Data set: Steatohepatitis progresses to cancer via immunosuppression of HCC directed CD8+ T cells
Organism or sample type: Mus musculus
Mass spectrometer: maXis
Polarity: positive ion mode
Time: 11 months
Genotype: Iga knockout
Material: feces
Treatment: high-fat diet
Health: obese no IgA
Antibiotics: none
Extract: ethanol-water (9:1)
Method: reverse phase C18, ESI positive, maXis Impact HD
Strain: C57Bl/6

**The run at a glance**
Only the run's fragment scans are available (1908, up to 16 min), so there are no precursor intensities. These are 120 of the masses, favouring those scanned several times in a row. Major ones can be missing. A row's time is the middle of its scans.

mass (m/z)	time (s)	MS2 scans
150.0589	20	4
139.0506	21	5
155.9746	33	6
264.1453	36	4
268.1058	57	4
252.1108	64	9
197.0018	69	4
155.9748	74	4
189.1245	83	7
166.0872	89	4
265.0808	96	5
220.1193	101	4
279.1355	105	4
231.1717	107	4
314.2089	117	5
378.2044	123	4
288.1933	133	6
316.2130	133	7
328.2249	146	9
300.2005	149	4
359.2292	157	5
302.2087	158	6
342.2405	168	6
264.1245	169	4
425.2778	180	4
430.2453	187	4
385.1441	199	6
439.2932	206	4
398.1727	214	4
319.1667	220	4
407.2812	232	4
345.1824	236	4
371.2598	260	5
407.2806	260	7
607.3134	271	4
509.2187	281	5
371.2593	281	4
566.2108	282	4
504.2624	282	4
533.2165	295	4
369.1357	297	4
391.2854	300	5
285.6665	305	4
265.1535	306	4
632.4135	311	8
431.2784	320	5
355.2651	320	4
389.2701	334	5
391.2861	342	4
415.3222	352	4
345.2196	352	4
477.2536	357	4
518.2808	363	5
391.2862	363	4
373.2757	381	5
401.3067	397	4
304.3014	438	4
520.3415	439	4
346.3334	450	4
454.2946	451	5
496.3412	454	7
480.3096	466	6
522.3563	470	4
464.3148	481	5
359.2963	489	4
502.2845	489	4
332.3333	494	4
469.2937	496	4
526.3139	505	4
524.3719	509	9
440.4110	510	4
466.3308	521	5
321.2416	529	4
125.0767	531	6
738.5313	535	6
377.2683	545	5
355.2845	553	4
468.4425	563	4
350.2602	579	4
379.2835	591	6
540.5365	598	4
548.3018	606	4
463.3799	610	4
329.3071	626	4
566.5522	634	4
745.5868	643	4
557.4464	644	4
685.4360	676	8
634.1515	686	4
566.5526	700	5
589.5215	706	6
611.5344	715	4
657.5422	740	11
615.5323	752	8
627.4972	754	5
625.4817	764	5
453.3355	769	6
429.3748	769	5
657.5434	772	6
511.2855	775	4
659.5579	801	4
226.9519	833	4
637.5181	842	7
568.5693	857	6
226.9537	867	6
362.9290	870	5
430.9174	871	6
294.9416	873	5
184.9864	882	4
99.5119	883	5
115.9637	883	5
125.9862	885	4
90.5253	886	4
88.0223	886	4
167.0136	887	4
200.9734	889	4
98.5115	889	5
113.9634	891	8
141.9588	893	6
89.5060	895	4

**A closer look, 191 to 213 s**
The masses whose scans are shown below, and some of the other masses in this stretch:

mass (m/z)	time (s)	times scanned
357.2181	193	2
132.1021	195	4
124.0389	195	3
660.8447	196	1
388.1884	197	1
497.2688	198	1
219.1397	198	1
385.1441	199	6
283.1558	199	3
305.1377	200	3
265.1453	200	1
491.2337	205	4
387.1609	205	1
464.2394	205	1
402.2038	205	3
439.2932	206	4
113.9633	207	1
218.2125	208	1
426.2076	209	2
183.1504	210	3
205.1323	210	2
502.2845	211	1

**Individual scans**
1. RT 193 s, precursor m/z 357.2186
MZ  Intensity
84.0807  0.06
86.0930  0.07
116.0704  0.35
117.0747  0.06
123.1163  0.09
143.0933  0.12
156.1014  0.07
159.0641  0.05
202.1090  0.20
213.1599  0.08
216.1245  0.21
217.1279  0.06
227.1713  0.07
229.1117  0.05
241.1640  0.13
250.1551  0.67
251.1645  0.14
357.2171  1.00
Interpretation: Small ions: 116.0704 C5H10NO2+, 84.0807 C5H10N+. Tentative formulas, best first: C21H29N2O3+ 0.13.

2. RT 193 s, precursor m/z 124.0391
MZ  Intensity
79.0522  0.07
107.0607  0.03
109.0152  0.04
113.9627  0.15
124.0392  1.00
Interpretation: Best ion formula, uncertain: C6H6NO2+.

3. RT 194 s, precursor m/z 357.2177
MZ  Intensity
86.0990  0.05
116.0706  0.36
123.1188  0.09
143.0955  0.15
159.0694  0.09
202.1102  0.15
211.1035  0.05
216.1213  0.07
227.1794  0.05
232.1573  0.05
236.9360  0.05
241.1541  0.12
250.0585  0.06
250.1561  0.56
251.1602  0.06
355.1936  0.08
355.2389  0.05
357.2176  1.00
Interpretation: Small ions: 116.0706 C5H10NO2+. Tentative formulas, best first: C21H29N2O3+ 0.24.

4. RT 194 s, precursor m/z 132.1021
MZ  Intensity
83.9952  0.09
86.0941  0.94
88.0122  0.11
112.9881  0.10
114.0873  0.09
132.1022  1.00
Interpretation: Ion formula C6H14NO2+; adduct and structure open.

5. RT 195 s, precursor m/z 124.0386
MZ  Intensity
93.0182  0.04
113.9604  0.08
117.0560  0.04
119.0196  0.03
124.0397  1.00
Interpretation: Best ion formula, uncertain: C6H6NO2+.

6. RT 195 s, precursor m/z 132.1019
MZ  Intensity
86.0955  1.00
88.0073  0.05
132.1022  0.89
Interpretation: [M+H]+ of C6H13NO2; a weak lead is Leucine, CC(C)CC(N)C(=O)O or something close to it. (p = 0.56). Class: Carboxylic acids and derivatives. This scan alone may not settle the call.
Annotated peaks:
86.0955 = C5H12N+
132.1022 = precursor

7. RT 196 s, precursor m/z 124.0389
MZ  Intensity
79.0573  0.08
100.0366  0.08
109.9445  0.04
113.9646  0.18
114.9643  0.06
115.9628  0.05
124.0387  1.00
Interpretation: Ion formula C6H6NO2+; adduct and structure open. This scan alone may not settle the call.

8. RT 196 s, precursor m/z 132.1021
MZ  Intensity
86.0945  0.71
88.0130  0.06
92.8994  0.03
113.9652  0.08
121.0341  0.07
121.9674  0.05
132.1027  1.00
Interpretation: Ion formula C6H14NO2+; adduct and structure open. This scan alone may not settle the call.

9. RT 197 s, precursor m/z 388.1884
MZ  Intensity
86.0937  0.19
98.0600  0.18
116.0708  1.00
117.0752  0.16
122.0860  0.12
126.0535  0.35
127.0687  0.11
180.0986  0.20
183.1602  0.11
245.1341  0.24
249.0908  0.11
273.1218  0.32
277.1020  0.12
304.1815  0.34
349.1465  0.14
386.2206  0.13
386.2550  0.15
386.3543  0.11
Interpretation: Likely formula C20H25N3O5 ([M+H]+, ion C20H26N3O5+). (p = 0.93). Class: Carboxylic acids and derivatives. This scan alone may not settle the call.
Annotated peaks:
98.0600 = C5H8NO+
116.0708 = C5H10NO2+
126.0535 = C6H8NO2+
180.0986 = C5H14N3O4+
245.1341 = C19H17+
249.0908 = C17H13O2+
273.1218 = C15H17N2O3+
Structure candidates for C20H25N3O5 [M+H]+, most likely first:
O=CN1CCCC1C(=O)NC(Cc1ccccc1)C(=O)N1CCCC1C(=O)O (in silico) (0.18)
something else (0.82)

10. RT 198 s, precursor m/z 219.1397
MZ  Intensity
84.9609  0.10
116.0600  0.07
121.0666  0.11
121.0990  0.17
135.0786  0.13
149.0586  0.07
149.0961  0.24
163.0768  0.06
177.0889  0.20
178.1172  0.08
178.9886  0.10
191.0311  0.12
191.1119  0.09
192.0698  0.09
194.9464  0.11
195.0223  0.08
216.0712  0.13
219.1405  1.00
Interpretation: Ion formula C14H19O2+; adduct and structure open. This scan alone may not settle the call.

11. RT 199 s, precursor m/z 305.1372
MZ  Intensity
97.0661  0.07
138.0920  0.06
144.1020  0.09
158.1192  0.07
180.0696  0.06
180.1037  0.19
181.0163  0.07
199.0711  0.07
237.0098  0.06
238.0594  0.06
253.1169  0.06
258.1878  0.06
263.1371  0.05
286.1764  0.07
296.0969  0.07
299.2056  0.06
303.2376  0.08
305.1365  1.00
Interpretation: Best ion formula, uncertain: C15H22NaO5+. This scan alone may not settle the call.

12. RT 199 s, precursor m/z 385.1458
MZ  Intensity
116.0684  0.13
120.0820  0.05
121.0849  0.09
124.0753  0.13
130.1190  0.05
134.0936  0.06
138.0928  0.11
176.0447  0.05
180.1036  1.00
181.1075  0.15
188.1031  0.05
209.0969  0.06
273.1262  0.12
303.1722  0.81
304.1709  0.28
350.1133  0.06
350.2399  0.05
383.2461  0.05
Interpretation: Small ions: 138.0928 C8H12NO+, 121.0849 C5H13O3+.

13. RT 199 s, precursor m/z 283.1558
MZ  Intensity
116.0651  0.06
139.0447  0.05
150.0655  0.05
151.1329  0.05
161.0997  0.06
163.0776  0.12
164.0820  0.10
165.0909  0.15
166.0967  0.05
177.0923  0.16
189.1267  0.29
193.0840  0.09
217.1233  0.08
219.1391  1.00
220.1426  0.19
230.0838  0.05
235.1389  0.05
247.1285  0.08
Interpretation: Ion formula C15H23O5+; adduct and structure open. This scan alone may not settle the call. (p = 0.96).
Annotated peaks:
165.0909 = C10H13O2+
177.0923 = C11H13O2+
189.1267 = C13H17O+
193.0840 = C11H13O3+
217.1233 = C14H17O2+
219.1391 = C14H19O2+

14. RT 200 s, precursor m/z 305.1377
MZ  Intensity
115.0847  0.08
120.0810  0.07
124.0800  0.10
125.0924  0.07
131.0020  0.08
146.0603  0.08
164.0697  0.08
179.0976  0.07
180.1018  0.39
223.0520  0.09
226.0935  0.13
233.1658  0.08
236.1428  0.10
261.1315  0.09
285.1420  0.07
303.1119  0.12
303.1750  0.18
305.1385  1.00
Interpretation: Small ions: 120.0810 C8H10N+. Possible markers: 120.0810 (phenylalanine immonium).

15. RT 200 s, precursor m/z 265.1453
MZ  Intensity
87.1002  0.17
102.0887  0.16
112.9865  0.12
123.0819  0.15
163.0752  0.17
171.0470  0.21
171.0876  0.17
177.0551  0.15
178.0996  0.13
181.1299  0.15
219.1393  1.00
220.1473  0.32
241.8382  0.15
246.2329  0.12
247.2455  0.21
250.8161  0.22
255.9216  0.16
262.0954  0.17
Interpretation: Best ion formula, uncertain: C15H21O4+. (p = 0.60).
Annotated peaks:
112.9865 = C4HO4+
123.0819 = C8H11O+
163.0752 = C10H11O2+
177.0551 = C10H9O3+
219.1393 = C14H19O2+

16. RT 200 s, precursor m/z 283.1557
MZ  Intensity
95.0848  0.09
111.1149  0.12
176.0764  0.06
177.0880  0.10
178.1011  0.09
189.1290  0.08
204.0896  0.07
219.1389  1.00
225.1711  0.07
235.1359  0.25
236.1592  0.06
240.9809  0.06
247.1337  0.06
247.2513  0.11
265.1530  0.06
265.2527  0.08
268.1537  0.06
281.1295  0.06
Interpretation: Ion formula C15H23O5+; adduct and structure open. This scan alone may not settle the call. (p = 0.96).
Annotated peaks:
95.0848 = C7H11+
189.1290 = C13H17O+
219.1389 = C14H19O2+
247.1337 = C15H19O3+

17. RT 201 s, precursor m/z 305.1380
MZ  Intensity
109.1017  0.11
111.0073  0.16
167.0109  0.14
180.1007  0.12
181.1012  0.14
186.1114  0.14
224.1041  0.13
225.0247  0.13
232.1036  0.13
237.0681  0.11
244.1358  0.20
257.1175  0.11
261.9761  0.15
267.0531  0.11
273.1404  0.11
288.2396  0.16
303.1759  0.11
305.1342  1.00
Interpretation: Best ion formula, uncertain: C15H22NaO5+. This scan alone may not settle the call.

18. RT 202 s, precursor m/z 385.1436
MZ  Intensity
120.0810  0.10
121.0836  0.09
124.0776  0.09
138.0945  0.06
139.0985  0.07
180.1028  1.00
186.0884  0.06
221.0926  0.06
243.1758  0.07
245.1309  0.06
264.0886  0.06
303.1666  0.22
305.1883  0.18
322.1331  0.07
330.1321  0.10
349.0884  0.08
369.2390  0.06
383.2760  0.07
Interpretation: Neutral losses: SO3 to 305.1883. Small ions: 120.0810 C8H10N+.

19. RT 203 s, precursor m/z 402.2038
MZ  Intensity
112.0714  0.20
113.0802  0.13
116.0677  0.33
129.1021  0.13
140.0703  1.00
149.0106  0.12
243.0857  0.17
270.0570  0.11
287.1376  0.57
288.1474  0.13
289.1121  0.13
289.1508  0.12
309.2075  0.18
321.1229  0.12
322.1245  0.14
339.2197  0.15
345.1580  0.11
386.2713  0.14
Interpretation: Likely formula C21H27N3O5 ([M+H]+, ion C21H28N3O5+). This scan alone may not settle the call. (p = 0.77).
Annotated peaks:
129.1021 = C6H13N2O+
140.0703 = C7H10NO2+
287.1376 = C16H19N2O3+
288.1474 = C19H18N3+
321.1229 = C19H17N2O3+

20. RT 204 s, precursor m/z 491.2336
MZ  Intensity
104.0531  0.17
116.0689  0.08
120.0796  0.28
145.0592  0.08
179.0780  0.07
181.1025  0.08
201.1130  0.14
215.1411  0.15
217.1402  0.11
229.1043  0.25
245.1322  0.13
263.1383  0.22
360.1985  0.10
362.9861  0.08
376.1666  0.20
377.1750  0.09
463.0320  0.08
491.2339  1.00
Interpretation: Best ion formula, uncertain: C24H35N4O5S+. (p = 0.58).
Annotated peaks:
104.0531 = C4H10NS+
120.0796 = C8H10N+
145.0592 = C5H9N2O3+
179.0780 = C4H11N4O4+
229.1043 = C15H17S+
263.1383 = C14H19N2O3+
377.1750 = C21H29O4S+
491.2339 = precursor

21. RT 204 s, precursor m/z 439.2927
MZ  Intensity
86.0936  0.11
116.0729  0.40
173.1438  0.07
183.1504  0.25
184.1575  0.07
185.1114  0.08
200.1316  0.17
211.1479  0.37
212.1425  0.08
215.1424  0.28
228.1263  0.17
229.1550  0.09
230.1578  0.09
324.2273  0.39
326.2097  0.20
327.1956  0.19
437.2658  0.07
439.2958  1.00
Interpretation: Likely formula C22H38N4O5 ([M+H]+, ion C22H39N4O5+). (p = 0.93). Class: Polypeptides.
Annotated peaks:
183.1504 = C10H19N2O+
211.1479 = C16H19+
212.1425 = C15H18N+
215.1424 = C15H19O+
229.1550 = C11H21N2O3+
324.2273 = C17H30N3O3+
439.2958 = precursor
Structure candidates for C22H38N4O5 [M+H]+, most likely first:
CCC(C)C(N)C(=O)N1CCCC1C(=O)NC(CC(C)C)C(=O)N1CCCC1C(=O)O (in silico) (0.05)
CC(C)CC(N)C(=O)N1CCCC1C(=O)NC(CC(C)C)C(=O)N1CCCC1C(=O)O (in silico) (0.04)
CCC(C)C(NC(=O)C1CCCN1C(=O)C(N)CC(C)C)C(=O)N1CCCC1C(=O)O (in silico) (0.03)
something else (0.88)

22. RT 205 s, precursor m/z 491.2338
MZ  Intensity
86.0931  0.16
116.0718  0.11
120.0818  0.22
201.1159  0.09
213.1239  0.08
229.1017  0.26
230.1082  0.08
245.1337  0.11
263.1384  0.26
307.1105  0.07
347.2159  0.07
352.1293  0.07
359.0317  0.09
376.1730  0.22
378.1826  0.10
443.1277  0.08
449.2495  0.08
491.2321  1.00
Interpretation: Best ion formula, uncertain: C24H35N4O5S+. This scan alone may not settle the call. (p = 0.81).
Annotated peaks:
116.0718 = C5H10NO2+
120.0818 = C8H10N+
201.1159 = C8H17N4S+
213.1239 = C10H17N2O3+
263.1384 = C14H19N2O3+
307.1105 = C15H19N2O3S+
347.2159 = C20H31N2OS+
352.1293 = C16H22N3O4S+
491.2321 = precursor
Structure candidates for C24H34N4O5S [M+H]+, most likely first:
CSCCC(N)C(=O)N1CCCC1C(=O)NC(Cc1ccccc1)C(=O)N1CCCC1C(=O)O (in silico) (0.08)
CSCCC(NC(=O)C1CCCN1)C(=O)NC(Cc1ccccc1)C(=O)N1CCCC1C(=O)O (in silico) (0.03)
something else (0.89)

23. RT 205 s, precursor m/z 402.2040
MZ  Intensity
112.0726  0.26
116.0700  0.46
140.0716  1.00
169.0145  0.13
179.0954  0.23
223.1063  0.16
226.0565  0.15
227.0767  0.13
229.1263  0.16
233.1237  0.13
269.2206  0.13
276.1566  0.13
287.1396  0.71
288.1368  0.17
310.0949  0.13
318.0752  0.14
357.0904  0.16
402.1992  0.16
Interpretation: Likely formula C21H27N3O5 ([M+H]+, ion C21H28N3O5+). This scan alone may not settle the call. (p = 0.77).
Annotated peaks:
116.0700 = C5H10NO2+
140.0716 = C7H10NO2+
169.0145 = C7H5O5+
223.1063 = C11H15N2O3+
287.1396 = C16H19N2O3+
402.1992 = precursor

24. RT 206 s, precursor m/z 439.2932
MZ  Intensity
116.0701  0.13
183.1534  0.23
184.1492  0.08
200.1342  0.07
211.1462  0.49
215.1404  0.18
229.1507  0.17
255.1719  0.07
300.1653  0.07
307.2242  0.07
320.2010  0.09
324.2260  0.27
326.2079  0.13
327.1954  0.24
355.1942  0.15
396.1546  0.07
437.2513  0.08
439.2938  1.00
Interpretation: Likely formula C22H38N4O5 ([M+H]+, ion C22H39N4O5+). (p = 0.92). Class: Polypeptides. This scan alone may not settle the call.
Annotated peaks:
116.0701 = C5H10NO2+
215.1404 = C10H19N2O3+
255.1719 = C13H23N2O3+
324.2260 = C17H30N3O3+
355.1942 = C16H27N4O5+
439.2938 = precursor
Structure candidates for C22H38N4O5 [M+H]+, most likely first:
CCC(C)C(N)C(=O)N1CCCC1C(=O)NC(CC(C)C)C(=O)N1CCCC1C(=O)O (in silico) (0.04)
CC(C)CC(N)C(=O)N1CCCC1C(=O)NC(CC(C)C)C(=O)N1CCCC1C(=O)O (in silico) (0.04)
CCC(C)C(NC(=O)C1CCCN1C(=O)C(N)CC(C)C)C(=O)N1CCCC1C(=O)O (in silico) (0.03)
something else (0.89)

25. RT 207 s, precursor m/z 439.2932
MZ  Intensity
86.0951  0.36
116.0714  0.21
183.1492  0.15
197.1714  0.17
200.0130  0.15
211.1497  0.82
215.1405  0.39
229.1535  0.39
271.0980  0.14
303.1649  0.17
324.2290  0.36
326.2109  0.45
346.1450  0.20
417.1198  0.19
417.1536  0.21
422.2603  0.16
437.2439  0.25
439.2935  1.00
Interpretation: Likely formula C22H38N4O5 ([M+H]+, ion C22H39N4O5+). (p = 0.92). Class: Polypeptides. This scan alone may not settle the call.
Annotated peaks:
86.0951 = C5H12N+
116.0714 = C5H10NO2+
183.1492 = C10H19N2O+
211.1497 = C16H19+
215.1405 = C10H19N2O3+
229.1535 = C11H21N2O3+
303.1649 = C12H23N4O5+
324.2290 = C17H30N3O3+
422.2603 = C22H36N3O5+
439.2935 = precursor
Structure candidates for C22H38N4O5 [M+H]+, most likely first:
CCC(C)C(N)C(=O)N1CCCC1C(=O)NC(CC(C)C)C(=O)N1CCCC1C(=O)O (in silico) (0.04)
CC(C)CC(N)C(=O)N1CCCC1C(=O)NC(CC(C)C)C(=O)N1CCCC1C(=O)O (in silico) (0.04)
CCC(C)C(NC(=O)C1CCCN1C(=O)C(N)CC(C)C)C(=O)N1CCCC1C(=O)O (in silico) (0.03)
something else (0.89)

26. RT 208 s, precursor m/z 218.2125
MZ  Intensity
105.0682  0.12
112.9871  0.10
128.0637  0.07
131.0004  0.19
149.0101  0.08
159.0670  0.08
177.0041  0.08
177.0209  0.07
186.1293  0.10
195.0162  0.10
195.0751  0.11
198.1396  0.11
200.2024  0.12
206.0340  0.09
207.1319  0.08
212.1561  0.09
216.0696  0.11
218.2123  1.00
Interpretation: Ion formula C12H28NO2+; adduct and structure open. This scan alone may not settle the call.

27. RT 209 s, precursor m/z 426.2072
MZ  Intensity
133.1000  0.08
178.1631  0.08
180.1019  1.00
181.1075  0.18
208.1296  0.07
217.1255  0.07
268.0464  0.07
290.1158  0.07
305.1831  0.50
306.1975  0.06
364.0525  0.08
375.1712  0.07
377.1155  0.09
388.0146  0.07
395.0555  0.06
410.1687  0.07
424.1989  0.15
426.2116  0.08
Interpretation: No annotation.

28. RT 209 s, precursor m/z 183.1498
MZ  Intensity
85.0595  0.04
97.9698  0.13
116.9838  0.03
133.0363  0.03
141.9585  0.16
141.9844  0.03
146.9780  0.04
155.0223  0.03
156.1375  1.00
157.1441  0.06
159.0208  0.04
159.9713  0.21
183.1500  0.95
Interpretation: Likely formula C10H18N2O ([M+H]+, ion C10H19N2O+). This scan alone may not settle the call. (p = 0.86).
Annotated peaks:
156.1375 = C9H18NO+
183.1500 = precursor

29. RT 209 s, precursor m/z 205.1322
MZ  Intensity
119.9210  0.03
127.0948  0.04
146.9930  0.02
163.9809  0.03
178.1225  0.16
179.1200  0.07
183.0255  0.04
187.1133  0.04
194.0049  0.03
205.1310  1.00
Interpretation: Elutes with scan 28, and together they fit one molecule, C10H18N2O, as [M+H]+ there and [M+Na]+ here. That would make the ion C10H18N2NaO+.

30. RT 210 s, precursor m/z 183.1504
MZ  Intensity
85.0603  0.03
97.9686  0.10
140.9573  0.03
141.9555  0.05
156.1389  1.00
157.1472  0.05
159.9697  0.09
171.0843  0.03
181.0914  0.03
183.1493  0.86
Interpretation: Likely formula C10H18N2O ([M+H]+, ion C10H19N2O+). (p = 0.88).
Annotated peaks:
156.1389 = C9H18NO+
183.1493 = precursor

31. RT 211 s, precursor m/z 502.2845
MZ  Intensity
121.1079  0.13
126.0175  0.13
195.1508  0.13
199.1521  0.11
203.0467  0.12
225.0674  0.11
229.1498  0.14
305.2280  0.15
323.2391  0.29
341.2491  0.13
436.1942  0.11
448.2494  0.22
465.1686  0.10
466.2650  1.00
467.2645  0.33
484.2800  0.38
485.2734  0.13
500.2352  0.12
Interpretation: Best ion formula, uncertain: C25H44NO7S+. (p = 0.59). Class: Steroids and steroid derivatives.
Annotated peaks:
126.0175 = C5H4NO3+
199.1521 = C12H23S+
448.2494 = C25H38NO4S+
466.2650 = C25H40NO5S+

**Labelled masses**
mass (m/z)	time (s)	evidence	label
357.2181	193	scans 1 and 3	unassigned
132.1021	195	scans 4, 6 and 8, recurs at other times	tentatively Leucine or an isomer, C6H13NO2 [M+H]+ (perhaps background, or a peak's tail)
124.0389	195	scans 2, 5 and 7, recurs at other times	tentatively C6H6NO2+ (perhaps background, or a peak's tail)
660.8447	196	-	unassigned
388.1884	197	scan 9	probably C20H25N3O5 [M+H]+
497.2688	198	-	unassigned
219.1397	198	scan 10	probably C14H19O2+
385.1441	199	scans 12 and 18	unassigned
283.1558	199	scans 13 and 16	probably C15H23O5+
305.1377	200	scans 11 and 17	tentatively C15H22NaO5+
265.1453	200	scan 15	tentatively C15H21O4+
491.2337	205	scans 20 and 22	tentatively C24H35N4O5S+
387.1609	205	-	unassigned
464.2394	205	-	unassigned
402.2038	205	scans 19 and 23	probably C21H27N3O5 [M+H]+
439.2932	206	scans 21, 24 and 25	probably C22H38N4O5 [M+H]+
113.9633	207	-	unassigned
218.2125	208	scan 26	probably C12H28NO2+
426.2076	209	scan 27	unassigned
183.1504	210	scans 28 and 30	probably C10H18N2O [M+H]+
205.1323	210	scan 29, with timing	probably [M+Na]+ of the molecule that gives 183.1504 (C10H18N2O)
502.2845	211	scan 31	tentatively C25H44NO7S+

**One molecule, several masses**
- At 210 s, 2 masses probably come from one molecule, C10H18N2O: 183.1504 [M+H]+ and 205.1323 [M+Na]+.